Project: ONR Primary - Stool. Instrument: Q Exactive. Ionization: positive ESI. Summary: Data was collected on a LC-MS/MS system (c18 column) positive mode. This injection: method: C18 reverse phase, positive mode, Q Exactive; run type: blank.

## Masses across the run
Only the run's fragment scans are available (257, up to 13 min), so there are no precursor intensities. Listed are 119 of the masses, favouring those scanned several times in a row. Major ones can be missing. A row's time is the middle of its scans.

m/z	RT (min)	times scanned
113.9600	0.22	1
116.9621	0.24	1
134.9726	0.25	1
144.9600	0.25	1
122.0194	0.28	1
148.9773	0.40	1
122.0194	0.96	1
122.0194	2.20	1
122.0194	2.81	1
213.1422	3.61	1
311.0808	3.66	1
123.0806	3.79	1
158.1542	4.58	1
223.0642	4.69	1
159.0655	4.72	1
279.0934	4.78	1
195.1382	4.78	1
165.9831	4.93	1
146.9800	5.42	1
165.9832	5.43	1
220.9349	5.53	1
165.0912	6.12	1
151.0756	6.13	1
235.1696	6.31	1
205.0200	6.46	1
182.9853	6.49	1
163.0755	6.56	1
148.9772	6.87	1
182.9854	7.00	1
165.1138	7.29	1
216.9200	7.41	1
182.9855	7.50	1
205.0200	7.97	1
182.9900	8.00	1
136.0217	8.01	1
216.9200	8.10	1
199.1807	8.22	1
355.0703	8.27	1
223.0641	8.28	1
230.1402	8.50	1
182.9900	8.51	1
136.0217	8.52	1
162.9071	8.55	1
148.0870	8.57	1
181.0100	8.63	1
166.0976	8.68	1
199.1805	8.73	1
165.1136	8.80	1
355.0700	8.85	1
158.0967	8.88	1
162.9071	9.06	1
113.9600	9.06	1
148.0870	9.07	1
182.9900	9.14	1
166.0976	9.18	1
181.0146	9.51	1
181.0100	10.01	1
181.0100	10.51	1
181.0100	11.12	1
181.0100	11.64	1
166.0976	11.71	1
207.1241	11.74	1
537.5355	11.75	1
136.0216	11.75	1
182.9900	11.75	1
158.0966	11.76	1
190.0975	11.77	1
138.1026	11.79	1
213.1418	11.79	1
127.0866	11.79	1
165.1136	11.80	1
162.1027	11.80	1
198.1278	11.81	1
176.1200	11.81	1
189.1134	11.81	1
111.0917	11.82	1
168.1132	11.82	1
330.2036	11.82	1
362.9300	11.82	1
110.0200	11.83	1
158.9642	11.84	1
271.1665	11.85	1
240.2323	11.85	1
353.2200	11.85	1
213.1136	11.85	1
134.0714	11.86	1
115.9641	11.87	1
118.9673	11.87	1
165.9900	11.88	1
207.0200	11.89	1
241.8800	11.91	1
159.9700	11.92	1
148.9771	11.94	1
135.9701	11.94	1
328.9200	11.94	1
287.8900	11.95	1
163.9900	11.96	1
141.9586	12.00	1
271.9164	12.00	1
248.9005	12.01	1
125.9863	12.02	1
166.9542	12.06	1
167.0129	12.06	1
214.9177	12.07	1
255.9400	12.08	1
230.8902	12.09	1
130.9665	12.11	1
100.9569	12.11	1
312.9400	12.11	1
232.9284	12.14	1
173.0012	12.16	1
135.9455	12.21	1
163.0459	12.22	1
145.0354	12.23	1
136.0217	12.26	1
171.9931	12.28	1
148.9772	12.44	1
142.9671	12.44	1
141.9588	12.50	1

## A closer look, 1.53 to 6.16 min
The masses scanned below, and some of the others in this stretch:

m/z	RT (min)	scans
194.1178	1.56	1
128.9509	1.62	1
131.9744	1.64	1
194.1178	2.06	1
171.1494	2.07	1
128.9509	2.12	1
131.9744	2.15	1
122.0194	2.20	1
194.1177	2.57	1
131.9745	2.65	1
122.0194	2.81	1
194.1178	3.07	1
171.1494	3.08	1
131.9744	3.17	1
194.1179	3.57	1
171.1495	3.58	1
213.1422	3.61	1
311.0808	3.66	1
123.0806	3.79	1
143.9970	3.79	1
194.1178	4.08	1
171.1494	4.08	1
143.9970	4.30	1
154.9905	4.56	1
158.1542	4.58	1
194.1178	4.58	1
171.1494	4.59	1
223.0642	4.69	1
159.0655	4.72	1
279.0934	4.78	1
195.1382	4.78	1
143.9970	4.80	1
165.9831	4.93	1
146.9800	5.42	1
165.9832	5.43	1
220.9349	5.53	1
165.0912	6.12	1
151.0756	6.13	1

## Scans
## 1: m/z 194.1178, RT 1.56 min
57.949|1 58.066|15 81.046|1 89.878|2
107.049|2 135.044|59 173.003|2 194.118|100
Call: Tentatively (4-carboxyphenyl)methyl-trimethylazanium, C[N+](C)(C)Cc1ccc(C(=O)O)cc1 (C11H16NO2, [M]+). Estimated probability 0.58.
Possible structures for C11H16NO2 [M]+ (probability):
- (4-carboxyphenyl)methyl-trimethylazanium, C[N+](C)(C)Cc1ccc(C(=O)O)cc1 (58%)
- (3-carboxyphenyl)methyl-trimethylazanium, C[N+](C)(C)Cc1cccc(C(=O)O)c1 (6%)
- other (36%)
Fragment ions:
- 194.118 = C11H16NO2+ precursor
- 135.044 = C8H7O2+
- 58.066 = C3H8N+

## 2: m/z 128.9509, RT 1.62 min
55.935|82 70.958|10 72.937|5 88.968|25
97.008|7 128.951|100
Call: Likely inorganic or metal-containing ion. Estimated probability 0.65.

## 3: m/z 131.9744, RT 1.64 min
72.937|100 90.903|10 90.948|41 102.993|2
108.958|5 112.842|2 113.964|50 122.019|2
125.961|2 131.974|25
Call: Likely inorganic or metal-containing ion. Estimated probability 0.80.

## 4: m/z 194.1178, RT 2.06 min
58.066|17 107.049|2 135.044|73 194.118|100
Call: Tentatively (4-carboxyphenyl)methyl-trimethylazanium, C[N+](C)(C)Cc1ccc(C(=O)O)cc1 (C11H16NO2, [M]+). Estimated probability 0.58.
Possible structures for C11H16NO2 [M]+ (probability):
- (4-carboxyphenyl)methyl-trimethylazanium, C[N+](C)(C)Cc1ccc(C(=O)O)cc1 (58%)
- (3-carboxyphenyl)methyl-trimethylazanium, C[N+](C)(C)Cc1cccc(C(=O)O)c1 (6%)
- other (36%)
Fragment ions:
- 194.118 = C11H16NO2+ precursor
- 135.044 = C8H7O2+
- 58.066 = C3H8N+

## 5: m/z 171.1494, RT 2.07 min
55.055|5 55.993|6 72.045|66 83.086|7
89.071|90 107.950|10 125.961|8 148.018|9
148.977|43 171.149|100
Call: Likely formula C9H18N2O ([M+H]+, ion C9H19N2O+). Estimated probability 0.88.
Possible structures for C9H18N2O [M+H]+ (probability):
- 3-Cyclohexyl-1,1-dimethylurea, CN(C)C(=O)NC1CCCCC1 (27%)
- other (73%)
Fragment ions:
- 171.149 = C9H19N2O+ precursor
- 89.071 = C3H9N2O+
- 83.086 = C6H11+
- 72.045 = C3H6NO+
- 55.055 = C4H7+

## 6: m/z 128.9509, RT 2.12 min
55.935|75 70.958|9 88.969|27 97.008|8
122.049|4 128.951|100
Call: Likely inorganic or metal-containing ion. Estimated probability 0.65.

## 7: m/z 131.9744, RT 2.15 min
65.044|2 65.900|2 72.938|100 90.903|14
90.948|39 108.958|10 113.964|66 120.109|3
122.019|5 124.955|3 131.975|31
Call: Likely inorganic or metal-containing ion. Estimated probability 0.80.

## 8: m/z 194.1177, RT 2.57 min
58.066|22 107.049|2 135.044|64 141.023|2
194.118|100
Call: Tentatively (4-carboxyphenyl)methyl-trimethylazanium, C[N+](C)(C)Cc1ccc(C(=O)O)cc1 (C11H16NO2, [M]+). Estimated probability 0.58.
Possible structures for C11H16NO2 [M]+ (probability):
- (4-carboxyphenyl)methyl-trimethylazanium, C[N+](C)(C)Cc1ccc(C(=O)O)cc1 (58%)
- (3-carboxyphenyl)methyl-trimethylazanium, C[N+](C)(C)Cc1cccc(C(=O)O)c1 (6%)
- other (36%)
Fragment ions:
- 194.118 = C11H16NO2+ precursor
- 135.044 = C8H7O2+
- 58.066 = C3H8N+

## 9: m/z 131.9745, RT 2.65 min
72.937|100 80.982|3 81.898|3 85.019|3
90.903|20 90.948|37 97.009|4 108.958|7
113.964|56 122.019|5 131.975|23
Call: Likely inorganic or metal-containing ion. Estimated probability 0.80.

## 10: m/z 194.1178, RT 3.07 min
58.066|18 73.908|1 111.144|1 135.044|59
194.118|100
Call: Likely formula C11H15NO2 ([M+H]+, ion C11H16NO2+). Estimated probability 0.90.
Possible structures for C11H15NO2 [M+H]+ (probability):
- 1,3-Benzodioxolylbutanamine, CCC(N)Cc1ccc2c(c1)OCO2 (23%)
- 3-[[ethyl(methyl)amino]methyl]benzoic acid, CCN(C)Cc1cccc(C(=O)O)c1 (5%)
- other (72%)
Fragment ions:
- 194.118 = C11H16NO2+ precursor
- 135.044 = C8H7O2+
- 58.066 = C3H8N+

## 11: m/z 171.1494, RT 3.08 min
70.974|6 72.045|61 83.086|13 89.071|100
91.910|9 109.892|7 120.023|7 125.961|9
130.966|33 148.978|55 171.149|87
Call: [M+H]+ of C9H18N2O; a weak lead is 3-Cyclohexyl-1,1-dimethylurea, CN(C)C(=O)NC1CCCCC1 or something close to it. Estimated probability 0.63.
Possible structures for C9H18N2O [M+H]+ (probability):
- 3-Cyclohexyl-1,1-dimethylurea, CN(C)C(=O)NC1CCCCC1 (46%)
- other (54%)
Fragment ions:
- 171.149 = C9H19N2O+ precursor
- 89.071 = C3H9N2O+
- 83.086 = C6H11+
- 72.045 = C3H6NO+

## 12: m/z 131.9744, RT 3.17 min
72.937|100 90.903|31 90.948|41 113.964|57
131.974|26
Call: Likely inorganic or metal-containing ion. Estimated probability 0.80.

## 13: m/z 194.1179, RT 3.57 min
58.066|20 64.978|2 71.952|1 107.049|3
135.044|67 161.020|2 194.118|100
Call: Tentatively (4-carboxyphenyl)methyl-trimethylazanium, C[N+](C)(C)Cc1ccc(C(=O)O)cc1 (C11H16NO2, [M]+). Estimated probability 0.58.
Possible structures for C11H16NO2 [M]+ (probability):
- (4-carboxyphenyl)methyl-trimethylazanium, C[N+](C)(C)Cc1ccc(C(=O)O)cc1 (58%)
- (3-carboxyphenyl)methyl-trimethylazanium, C[N+](C)(C)Cc1cccc(C(=O)O)c1 (6%)
- other (36%)
Fragment ions:
- 194.118 = C11H16NO2+ precursor
- 135.044 = C8H7O2+
- 107.049 = C7H7O+
- 58.066 = C3H8N+

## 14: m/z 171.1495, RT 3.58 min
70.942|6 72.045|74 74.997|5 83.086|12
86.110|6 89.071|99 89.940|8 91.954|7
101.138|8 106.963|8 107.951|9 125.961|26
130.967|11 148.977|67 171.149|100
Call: [M+H]+ of C9H18N2O; a weak lead is 3-Cyclohexyl-1,1-dimethylurea, CN(C)C(=O)NC1CCCCC1 or something close to it. Estimated probability 0.64.
Possible structures for C9H18N2O [M+H]+ (probability):
- 3-Cyclohexyl-1,1-dimethylurea, CN(C)C(=O)NC1CCCCC1 (46%)
- other (54%)
Fragment ions:
- 171.149 = C9H19N2O+ precursor
- 89.071 = C3H9N2O+
- 83.086 = C6H11+
- 72.045 = C3H6NO+

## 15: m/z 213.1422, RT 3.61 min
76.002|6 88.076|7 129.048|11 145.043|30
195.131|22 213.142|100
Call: Losses from the precursor: H2O to 195.131.

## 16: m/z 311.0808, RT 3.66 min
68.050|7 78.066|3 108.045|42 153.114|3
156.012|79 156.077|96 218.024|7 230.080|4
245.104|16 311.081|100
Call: C12H14N4O4S, seen as [M+H]+. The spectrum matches Sulfadimethoxine, O=S(=O)(Nc1cc(OC)nc(OC)n1)c1ccc(N)cc1 (MSI level 2). No standard was run, so an isomer is possible.
Fragment ions:
- 311.081 = C12H15N4O4S+ precursor
- 245.104 = C12H13N4O2+
- 218.024 = C6H8N3O4S+
- 156.077 = C6H10N3O2+
- 156.012 = C6H6NO2S+
- 108.045 = C6H6NO+

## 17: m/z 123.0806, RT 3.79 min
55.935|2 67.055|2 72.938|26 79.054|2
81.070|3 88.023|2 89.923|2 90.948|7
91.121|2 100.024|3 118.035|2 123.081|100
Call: Ion formula C8H11O+; adduct and structure open. This scan alone may not settle the call.

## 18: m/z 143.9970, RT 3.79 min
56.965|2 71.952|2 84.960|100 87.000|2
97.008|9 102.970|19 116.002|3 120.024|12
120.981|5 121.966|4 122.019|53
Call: Likely inorganic or metal-containing ion. This scan alone may not settle the call. Estimated probability 0.76.

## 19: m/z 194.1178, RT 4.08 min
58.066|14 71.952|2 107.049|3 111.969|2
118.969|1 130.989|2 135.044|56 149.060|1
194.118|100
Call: Tentatively (4-carboxyphenyl)methyl-trimethylazanium, C[N+](C)(C)Cc1ccc(C(=O)O)cc1 (C11H16NO2, [M]+). Estimated probability 0.58.
Possible structures for C11H16NO2 [M]+ (probability):
- (4-carboxyphenyl)methyl-trimethylazanium, C[N+](C)(C)Cc1ccc(C(=O)O)cc1 (58%)
- (3-carboxyphenyl)methyl-trimethylazanium, C[N+](C)(C)Cc1cccc(C(=O)O)c1 (6%)
- other (36%)
Fragment ions:
- 194.118 = C11H16NO2+ precursor
- 135.044 = C8H7O2+
- 107.049 = C7H7O+
- 58.066 = C3H8N+

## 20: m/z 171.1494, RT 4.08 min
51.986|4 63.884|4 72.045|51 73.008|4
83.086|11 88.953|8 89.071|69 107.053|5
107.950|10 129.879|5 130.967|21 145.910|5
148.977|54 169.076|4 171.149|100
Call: [M+H]+ of C9H18N2O; a weak lead is 3-Cyclohexyl-1,1-dimethylurea, CN(C)C(=O)NC1CCCCC1 or something close to it. Estimated probability 0.63.
Possible structures for C9H18N2O [M+H]+ (probability):
- 3-Cyclohexyl-1,1-dimethylurea, CN(C)C(=O)NC1CCCCC1 (46%)
- other (54%)
Fragment ions:
- 171.149 = C9H19N2O+ precursor
- 89.071 = C3H9N2O+
- 83.086 = C6H11+
- 72.045 = C3H6NO+

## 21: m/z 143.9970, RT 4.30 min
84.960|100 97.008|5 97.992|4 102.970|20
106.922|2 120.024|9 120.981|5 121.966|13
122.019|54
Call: Likely inorganic or metal-containing ion. This scan alone may not settle the call. Estimated probability 0.76.

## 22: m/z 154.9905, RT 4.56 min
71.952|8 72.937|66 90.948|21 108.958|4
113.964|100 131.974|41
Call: Likely inorganic or metal-containing ion. Estimated probability 0.80.

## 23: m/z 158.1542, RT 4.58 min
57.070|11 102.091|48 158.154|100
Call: Likely formula C9H19NO ([M+H]+, ion C9H20NO+). Estimated probability 0.98.
Fragment ions:
- 158.154 = C9H20NO+ precursor
- 102.091 = C5H12NO+
- 57.070 = C4H9+

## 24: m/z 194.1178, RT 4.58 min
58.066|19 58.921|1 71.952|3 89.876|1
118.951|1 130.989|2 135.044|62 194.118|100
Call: [M]+ of C11H16NO2; a weak lead is (4-carboxyphenyl)methyl-trimethylazanium, C[N+](C)(C)Cc1ccc(C(=O)O)cc1 or something close to it. Estimated probability 0.50.
Possible structures for C11H16NO2 [M]+ (probability):
- (4-carboxyphenyl)methyl-trimethylazanium, C[N+](C)(C)Cc1ccc(C(=O)O)cc1 (47%)
- (3-carboxyphenyl)methyl-trimethylazanium, C[N+](C)(C)Cc1cccc(C(=O)O)c1 (3%)
- other (50%)
Fragment ions:
- 194.118 = C11H16NO2+ precursor
- 135.044 = C8H7O2+
- 58.066 = C3H8N+

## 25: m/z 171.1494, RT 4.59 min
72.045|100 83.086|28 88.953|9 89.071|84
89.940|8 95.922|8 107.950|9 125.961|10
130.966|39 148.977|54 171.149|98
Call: [M+H]+ of C9H18N2O; a weak lead is 3-Cyclohexyl-1,1-dimethylurea, CN(C)C(=O)NC1CCCCC1 or something close to it. Estimated probability 0.65.
Possible structures for C9H18N2O [M+H]+ (probability):
- 3-Cyclohexyl-1,1-dimethylurea, CN(C)C(=O)NC1CCCCC1 (47%)
- other (53%)
Fragment ions:
- 171.149 = C9H19N2O+ precursor
- 89.071 = C3H9N2O+
- 83.086 = C6H11+
- 72.045 = C3H6NO+

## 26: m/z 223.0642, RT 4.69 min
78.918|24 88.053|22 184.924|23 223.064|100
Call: Tentative composition C9H19S3+.

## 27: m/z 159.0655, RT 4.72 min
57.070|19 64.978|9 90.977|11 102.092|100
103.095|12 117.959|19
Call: Unassigned.

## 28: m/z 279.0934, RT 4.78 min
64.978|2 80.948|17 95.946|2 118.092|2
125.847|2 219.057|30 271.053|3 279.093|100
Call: Tentative composition C18H16OP+. This scan alone may not settle the call.

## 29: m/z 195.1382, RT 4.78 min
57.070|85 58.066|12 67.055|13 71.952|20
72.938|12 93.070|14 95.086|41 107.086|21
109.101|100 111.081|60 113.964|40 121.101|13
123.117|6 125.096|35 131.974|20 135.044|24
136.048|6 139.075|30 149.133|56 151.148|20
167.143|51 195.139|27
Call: Likely formula C12H18O2 ([M+H]+, ion C12H19O2+). Estimated probability 0.73.
Fragment ions:
- 195.139 = C12H19O2+ precursor
- 167.143 = C11H19O+
- 151.148 = C11H19+
- 149.133 = C11H17+
- 139.075 = C8H11O2+
- 125.096 = C8H13O+
- 123.117 = C9H15+
- 121.101 = C9H13+
- 111.081 = C7H11O+
- 109.101 = C8H13+
- 107.086 = C8H11+
- 95.086 = C7H11+
- 93.070 = C7H9+
- 67.055 = C5H7+
- 57.070 = C4H9+

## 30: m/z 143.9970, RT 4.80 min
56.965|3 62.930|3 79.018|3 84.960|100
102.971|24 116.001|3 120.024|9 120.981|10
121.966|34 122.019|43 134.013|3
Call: Likely inorganic or metal-containing ion. Estimated probability 0.80.

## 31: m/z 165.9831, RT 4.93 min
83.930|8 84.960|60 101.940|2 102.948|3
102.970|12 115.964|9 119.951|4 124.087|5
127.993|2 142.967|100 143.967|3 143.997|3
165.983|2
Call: Likely inorganic or metal-containing ion. Estimated probability 0.80.

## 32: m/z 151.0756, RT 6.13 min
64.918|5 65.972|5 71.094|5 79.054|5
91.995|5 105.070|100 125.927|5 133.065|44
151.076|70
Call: Likely formula C9H10O2 ([M+H]+, ion C9H11O2+). Estimated probability 0.86.
Fragment ions:
- 151.076 = C9H11O2+ precursor
- 133.065 = C9H9O+
- 105.070 = C8H9+
- 79.054 = C6H7+

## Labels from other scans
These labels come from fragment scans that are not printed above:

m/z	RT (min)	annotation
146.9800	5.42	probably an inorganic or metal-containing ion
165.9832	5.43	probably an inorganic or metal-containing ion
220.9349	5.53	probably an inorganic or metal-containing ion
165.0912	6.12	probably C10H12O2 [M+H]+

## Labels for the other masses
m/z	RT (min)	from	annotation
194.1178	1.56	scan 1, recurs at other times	tentatively (4-carboxyphenyl)methyl-trimethylazanium, C11H16NO2 [M]+, usually a lab contaminant (perhaps background, or a peak's tail)
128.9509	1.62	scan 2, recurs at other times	probably an inorganic or metal-containing ion (perhaps background, or a peak's tail)
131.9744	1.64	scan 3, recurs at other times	probably an inorganic or metal-containing ion (perhaps background, or a peak's tail)
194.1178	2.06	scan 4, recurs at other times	tentatively (4-carboxyphenyl)methyl-trimethylazanium, C11H16NO2 [M]+, usually a lab contaminant (perhaps background, or a peak's tail)
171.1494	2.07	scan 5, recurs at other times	probably C9H18N2O [M+H]+ (perhaps background, or a peak's tail)
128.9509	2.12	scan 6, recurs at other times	probably an inorganic or metal-containing ion (perhaps background, or a peak's tail)
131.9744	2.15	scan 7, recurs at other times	probably an inorganic or metal-containing ion (perhaps background, or a peak's tail)
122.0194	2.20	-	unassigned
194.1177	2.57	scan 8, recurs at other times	tentatively (4-carboxyphenyl)methyl-trimethylazanium, C11H16NO2 [M]+, usually a lab contaminant (perhaps background, or a peak's tail)
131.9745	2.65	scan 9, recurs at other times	probably an inorganic or metal-containing ion (perhaps background, or a peak's tail)
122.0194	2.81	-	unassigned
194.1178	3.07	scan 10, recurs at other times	probably C11H15NO2 [M+H]+ (perhaps background, or a peak's tail)
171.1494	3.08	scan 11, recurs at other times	tentatively 3-Cyclohexyl-1,1-dimethylurea or an isomer, C9H18N2O [M+H]+ (perhaps background, or a peak's tail)
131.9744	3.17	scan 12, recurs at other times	probably an inorganic or metal-containing ion (perhaps background, or a peak's tail)
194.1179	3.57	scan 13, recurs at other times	tentatively (4-carboxyphenyl)methyl-trimethylazanium, C11H16NO2 [M]+, usually a lab contaminant (perhaps background, or a peak's tail)
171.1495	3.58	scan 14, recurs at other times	tentatively 3-Cyclohexyl-1,1-dimethylurea or an isomer, C9H18N2O [M+H]+ (perhaps background, or a peak's tail)
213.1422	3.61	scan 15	unassigned
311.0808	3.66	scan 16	putatively Sulfadimethoxine, C12H14N4O4S [M+H]+, often an added standard
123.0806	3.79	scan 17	probably C8H11O+
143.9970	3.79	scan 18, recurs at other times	probably an inorganic or metal-containing ion (perhaps background, or a peak's tail)
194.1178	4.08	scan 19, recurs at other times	tentatively (4-carboxyphenyl)methyl-trimethylazanium, C11H16NO2 [M]+, usually a lab contaminant (perhaps background, or a peak's tail)
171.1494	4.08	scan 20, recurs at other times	tentatively 3-Cyclohexyl-1,1-dimethylurea or an isomer, C9H18N2O [M+H]+ (perhaps background, or a peak's tail)
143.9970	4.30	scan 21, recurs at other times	probably an inorganic or metal-containing ion (perhaps background, or a peak's tail)
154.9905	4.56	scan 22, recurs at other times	probably an inorganic or metal-containing ion (perhaps background, or a peak's tail)
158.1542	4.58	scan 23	probably C9H19NO [M+H]+
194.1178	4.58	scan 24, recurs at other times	tentatively (4-carboxyphenyl)methyl-trimethylazanium or an isomer, C11H16NO2 [M]+, usually a lab contaminant (perhaps background, or a peak's tail)
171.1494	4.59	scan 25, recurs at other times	tentatively 3-Cyclohexyl-1,1-dimethylurea or an isomer, C9H18N2O [M+H]+ (perhaps background, or a peak's tail)
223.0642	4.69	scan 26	tentatively C9H19S3+
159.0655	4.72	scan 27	unassigned
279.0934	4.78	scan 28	tentatively C18H16OP+
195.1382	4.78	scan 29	probably C12H18O2 [M+H]+
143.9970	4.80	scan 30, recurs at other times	probably an inorganic or metal-containing ion (perhaps background, or a peak's tail)
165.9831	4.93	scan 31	probably an inorganic or metal-containing ion
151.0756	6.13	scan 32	probably C9H10O2 [M+H]+